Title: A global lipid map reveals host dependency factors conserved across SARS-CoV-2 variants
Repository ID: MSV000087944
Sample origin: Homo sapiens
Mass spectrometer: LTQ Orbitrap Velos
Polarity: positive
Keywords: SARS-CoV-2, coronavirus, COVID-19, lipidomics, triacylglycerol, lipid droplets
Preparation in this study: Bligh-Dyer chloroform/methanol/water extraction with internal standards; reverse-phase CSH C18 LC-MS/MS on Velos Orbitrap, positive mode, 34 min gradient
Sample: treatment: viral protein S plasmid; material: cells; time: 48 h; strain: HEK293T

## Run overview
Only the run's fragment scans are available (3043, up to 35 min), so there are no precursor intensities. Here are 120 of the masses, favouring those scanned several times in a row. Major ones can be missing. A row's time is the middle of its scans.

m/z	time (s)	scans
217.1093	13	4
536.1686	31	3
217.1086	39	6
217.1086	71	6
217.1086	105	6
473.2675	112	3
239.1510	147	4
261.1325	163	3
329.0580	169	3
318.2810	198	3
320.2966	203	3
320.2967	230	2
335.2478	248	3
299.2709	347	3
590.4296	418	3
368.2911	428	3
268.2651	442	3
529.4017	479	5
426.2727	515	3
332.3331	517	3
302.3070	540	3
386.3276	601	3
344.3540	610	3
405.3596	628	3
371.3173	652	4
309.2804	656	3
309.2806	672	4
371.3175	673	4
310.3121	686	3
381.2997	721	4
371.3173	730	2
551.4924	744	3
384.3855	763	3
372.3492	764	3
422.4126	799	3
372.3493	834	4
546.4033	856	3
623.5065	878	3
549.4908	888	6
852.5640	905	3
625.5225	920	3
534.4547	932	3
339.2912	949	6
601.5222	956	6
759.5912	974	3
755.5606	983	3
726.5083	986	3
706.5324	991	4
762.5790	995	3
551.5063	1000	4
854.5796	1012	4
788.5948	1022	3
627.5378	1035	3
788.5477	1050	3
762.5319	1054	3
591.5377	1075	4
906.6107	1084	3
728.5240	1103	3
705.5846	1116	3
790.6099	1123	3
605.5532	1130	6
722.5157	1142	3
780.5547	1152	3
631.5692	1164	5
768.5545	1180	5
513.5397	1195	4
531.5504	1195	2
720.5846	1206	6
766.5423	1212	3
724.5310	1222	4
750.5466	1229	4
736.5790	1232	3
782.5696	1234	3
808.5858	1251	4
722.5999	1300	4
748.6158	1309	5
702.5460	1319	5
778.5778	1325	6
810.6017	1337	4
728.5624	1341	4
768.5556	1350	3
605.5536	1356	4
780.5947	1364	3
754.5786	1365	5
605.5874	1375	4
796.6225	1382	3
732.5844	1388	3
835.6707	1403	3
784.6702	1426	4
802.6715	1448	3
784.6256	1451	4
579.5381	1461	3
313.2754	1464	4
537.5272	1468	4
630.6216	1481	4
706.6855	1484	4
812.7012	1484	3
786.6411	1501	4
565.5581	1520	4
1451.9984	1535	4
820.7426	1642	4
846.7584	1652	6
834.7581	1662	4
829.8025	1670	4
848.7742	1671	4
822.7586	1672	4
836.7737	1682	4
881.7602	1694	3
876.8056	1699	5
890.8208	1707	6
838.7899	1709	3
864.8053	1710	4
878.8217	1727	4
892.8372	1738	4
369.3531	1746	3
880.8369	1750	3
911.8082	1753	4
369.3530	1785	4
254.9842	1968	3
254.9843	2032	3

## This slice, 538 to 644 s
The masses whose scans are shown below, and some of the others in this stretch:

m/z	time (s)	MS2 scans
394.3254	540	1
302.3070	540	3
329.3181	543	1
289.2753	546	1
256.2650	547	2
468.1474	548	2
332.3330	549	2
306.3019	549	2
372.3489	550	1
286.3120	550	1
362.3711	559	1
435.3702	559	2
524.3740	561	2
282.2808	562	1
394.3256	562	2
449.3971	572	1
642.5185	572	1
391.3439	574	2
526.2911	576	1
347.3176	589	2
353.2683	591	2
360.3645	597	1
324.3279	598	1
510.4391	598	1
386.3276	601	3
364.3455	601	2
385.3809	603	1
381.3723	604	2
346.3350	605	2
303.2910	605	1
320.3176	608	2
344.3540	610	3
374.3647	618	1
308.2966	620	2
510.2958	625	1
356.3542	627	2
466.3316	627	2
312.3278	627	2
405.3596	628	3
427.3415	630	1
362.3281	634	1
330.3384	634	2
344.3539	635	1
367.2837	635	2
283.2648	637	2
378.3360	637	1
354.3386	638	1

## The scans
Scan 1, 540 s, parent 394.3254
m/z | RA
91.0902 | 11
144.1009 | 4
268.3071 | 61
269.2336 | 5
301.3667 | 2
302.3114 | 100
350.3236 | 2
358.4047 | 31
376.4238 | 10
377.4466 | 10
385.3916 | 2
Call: Composition C25H45ClN+; not identified further. This scan alone may not settle the call. Much of the strong signal is not assigned to this ion.

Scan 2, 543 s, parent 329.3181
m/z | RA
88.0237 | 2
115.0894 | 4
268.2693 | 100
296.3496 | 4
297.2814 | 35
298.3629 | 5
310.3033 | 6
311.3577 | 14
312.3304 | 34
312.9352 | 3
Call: Tentative composition C19H41N2O2+. This scan alone may not settle the call. Much of the strong signal is not assigned to this ion.

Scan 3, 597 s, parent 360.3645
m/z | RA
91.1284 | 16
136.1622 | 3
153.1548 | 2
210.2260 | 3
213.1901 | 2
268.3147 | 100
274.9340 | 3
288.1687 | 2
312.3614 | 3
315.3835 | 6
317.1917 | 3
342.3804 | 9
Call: Composition C25H46N+; not identified further.

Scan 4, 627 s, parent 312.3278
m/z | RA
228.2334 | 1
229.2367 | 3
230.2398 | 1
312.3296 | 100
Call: Tentative composition C20H42NO+. This ion alone may not settle the call.

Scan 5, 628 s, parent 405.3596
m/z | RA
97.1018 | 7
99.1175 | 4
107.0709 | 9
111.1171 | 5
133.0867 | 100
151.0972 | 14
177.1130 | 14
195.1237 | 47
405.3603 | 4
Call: C23H49O5+; most likely C23H48O5 as [M+H]+. No structure assigned. Likely class: Organooxygen compounds.
Fragment ions:
- m/z 97.1018 C7H13+
- m/z 99.1175 C7H15+
- m/z 107.0709 C4H11O3+
- m/z 111.1171 C8H15+
- m/z 151.0972 C6H15O4+
- m/z 195.1237 C8H19O5+
- m/z 405.3603 C23H49O5+ precursor

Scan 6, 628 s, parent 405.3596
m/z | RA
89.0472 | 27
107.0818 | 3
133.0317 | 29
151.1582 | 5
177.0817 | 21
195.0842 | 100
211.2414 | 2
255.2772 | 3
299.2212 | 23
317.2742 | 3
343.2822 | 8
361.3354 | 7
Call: Composition C23H49O5+; not identified further. This scan alone may not settle the call. Much of the strong signal is not assigned to this ion.

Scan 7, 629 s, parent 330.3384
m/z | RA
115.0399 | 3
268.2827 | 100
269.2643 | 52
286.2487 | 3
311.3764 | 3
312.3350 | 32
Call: Tentative composition C20H44NO2+. Much of the strong signal is not assigned to this ion.

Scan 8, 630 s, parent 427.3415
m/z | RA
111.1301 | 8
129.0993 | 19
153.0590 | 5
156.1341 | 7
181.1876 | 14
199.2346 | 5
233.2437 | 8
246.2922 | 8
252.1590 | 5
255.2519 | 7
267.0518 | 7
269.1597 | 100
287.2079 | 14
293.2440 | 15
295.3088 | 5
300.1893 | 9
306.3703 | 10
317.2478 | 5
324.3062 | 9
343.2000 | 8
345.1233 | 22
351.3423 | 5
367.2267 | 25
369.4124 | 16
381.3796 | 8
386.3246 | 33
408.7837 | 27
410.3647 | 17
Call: Appears at about the same time as scan 5, and the two masses fit one molecule, C23H48O5, as [M+H]+ there and [M+Na]+ here. So this ion is probably C23H48NaO5+.

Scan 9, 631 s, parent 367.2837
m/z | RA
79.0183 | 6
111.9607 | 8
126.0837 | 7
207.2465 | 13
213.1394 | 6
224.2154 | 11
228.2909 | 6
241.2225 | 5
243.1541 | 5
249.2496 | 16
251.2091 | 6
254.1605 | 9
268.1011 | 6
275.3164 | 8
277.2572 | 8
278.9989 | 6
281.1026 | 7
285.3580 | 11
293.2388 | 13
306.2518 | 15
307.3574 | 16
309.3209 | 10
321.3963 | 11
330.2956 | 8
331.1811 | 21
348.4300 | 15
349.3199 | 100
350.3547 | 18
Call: Composition C20H40NaO4+; not identified further. This ion alone may not settle the call. Much of the strong signal is not assigned to this ion.

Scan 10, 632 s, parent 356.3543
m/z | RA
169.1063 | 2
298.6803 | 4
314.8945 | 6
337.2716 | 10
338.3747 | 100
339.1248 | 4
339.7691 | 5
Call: Tentative composition C22H46NO2+. Much of the strong signal is not assigned to this ion.

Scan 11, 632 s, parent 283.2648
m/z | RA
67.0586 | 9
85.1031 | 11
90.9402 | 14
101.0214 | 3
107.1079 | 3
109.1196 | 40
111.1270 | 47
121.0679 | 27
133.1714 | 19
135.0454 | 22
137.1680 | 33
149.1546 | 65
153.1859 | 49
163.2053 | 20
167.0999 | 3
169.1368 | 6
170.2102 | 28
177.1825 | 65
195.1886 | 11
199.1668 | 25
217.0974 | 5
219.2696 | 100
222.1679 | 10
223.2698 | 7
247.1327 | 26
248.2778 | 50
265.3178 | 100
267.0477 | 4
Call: Composition C18H35O2+; not identified further. This scan alone may not settle the call. Much of the strong signal is not assigned to this ion.

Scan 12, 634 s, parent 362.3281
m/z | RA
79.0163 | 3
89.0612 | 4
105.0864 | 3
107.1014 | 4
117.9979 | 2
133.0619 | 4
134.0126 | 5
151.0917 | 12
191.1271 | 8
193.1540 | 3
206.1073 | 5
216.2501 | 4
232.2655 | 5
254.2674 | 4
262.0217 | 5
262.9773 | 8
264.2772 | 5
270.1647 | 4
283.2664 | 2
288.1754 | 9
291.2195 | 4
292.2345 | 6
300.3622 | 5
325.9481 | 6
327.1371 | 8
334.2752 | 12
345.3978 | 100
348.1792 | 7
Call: Tentative composition C20H44NO4+. This ion alone may not settle the call. Much of the strong signal is not assigned to this ion.

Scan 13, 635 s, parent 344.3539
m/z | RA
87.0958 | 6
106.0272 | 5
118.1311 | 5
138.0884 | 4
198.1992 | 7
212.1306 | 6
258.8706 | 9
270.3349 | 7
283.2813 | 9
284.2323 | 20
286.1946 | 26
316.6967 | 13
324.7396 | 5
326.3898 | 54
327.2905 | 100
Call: Tentative composition C21H46NO2+. Much of the strong signal is not assigned to this ion.

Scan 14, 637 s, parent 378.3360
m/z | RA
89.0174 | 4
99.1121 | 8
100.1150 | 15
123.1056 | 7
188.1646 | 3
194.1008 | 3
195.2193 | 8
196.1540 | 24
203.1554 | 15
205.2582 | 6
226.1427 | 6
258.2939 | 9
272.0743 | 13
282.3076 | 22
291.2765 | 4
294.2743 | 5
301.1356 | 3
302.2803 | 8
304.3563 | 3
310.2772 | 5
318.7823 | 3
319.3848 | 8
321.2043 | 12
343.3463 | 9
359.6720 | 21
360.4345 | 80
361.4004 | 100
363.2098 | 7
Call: Composition C22H45NNaO2+; not identified further. This ion alone may not settle the call. Much of the strong signal is not assigned to this ion.

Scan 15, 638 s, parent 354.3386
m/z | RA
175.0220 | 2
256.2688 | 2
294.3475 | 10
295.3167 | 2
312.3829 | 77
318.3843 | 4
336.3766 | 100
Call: Tentative composition C22H44NO2+. This scan alone may not settle the call. Much of the strong signal is not assigned to this ion.

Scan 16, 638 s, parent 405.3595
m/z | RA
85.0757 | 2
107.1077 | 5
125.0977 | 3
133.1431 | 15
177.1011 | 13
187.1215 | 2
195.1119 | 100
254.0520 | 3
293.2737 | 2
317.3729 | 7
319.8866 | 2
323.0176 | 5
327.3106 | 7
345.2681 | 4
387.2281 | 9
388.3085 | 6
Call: Composition C23H49O5+; not identified further. This scan alone may not settle the call. Much of the strong signal is not assigned to this ion.

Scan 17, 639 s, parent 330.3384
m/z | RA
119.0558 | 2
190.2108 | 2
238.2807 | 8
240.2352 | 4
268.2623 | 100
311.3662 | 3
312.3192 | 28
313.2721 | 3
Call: Tentative composition C20H44NO2+.

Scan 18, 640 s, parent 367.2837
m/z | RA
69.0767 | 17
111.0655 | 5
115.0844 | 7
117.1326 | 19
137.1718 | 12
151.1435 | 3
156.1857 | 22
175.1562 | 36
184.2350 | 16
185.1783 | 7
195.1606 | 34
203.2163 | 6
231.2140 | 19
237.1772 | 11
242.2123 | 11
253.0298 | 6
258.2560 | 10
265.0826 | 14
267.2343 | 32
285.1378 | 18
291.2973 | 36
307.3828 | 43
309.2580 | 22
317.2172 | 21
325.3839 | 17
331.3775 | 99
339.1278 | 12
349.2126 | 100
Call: Composition C20H40NaO4+; not identified further. This ion alone may not settle the call. Much of the strong signal is not assigned to this ion.

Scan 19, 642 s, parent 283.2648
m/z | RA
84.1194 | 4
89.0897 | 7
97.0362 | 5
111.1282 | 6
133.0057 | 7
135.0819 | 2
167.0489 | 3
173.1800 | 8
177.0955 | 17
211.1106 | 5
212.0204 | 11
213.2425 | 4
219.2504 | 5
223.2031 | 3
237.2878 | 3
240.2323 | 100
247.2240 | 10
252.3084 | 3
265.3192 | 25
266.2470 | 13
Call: Tentative composition C18H35O2+. This scan alone may not settle the call. Much of the strong signal is not assigned to this ion.

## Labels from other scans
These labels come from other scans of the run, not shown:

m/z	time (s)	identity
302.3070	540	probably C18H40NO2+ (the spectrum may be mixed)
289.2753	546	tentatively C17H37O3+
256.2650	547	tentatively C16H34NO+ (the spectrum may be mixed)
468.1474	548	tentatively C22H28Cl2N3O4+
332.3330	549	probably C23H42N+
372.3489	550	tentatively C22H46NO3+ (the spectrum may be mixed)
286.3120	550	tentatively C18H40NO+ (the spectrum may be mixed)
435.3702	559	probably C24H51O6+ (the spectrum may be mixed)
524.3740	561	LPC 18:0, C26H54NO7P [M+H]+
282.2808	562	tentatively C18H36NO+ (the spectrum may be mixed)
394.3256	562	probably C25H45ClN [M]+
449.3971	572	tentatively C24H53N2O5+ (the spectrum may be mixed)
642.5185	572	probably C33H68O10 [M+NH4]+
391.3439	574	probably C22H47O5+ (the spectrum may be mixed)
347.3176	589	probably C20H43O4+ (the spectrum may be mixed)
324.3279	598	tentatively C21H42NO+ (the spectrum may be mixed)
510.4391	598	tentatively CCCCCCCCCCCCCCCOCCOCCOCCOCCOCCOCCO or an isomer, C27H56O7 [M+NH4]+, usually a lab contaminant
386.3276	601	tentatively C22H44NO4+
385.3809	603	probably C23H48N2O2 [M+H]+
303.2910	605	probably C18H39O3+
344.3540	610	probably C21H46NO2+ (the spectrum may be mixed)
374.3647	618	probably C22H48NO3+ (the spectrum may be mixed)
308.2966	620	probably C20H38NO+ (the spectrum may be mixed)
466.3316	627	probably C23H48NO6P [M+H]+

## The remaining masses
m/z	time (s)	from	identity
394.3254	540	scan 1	probably C25H45ClN+ (the spectrum may be mixed)
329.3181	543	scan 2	tentatively C19H41N2O2+ (the spectrum may be mixed)
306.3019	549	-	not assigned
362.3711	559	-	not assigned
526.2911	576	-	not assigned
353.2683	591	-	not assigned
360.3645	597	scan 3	C25H46N+
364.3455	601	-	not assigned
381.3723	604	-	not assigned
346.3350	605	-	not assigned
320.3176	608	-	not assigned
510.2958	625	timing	probably [M+2Na-H]+ of the molecule that gives 466.3316 (C23H48NO6P)
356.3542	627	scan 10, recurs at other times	tentatively C22H46NO2+ (the spectrum may be mixed) (perhaps background, or a peak's tail)
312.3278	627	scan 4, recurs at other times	tentatively C20H42NO+ (perhaps background, or a peak's tail)
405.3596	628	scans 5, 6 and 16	probably C23H48O5 [M+H]+
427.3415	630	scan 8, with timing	probably [M+Na]+ of the molecule that gives 405.3596 (C23H48O5)
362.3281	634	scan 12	tentatively C20H44NO4+ (the spectrum may be mixed)
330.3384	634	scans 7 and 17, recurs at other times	tentatively C20H44NO2+ (the spectrum may be mixed) (perhaps background, or a peak's tail)
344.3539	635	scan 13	tentatively C21H46NO2+ (the spectrum may be mixed)
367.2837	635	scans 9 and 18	probably C20H40NaO4+ (the spectrum may be mixed)
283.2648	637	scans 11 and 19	probably C18H35O2+ (the spectrum may be mixed)
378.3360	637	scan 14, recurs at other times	probably C22H45NNaO2+ (the spectrum may be mixed) (perhaps background, or a peak's tail)
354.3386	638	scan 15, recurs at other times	tentatively C22H44NO2+ (the spectrum may be mixed) (perhaps background, or a peak's tail)

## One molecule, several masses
- At 627 s, 2 masses probably come from one molecule, C23H48NO6P: 466.3316 [M+H]+ and 510.2958 [M+2Na-H]+.
- At 628 s, 2 masses probably come from one molecule, C23H48O5: 405.3596 [M+H]+ and 427.3415 [M+Na]+.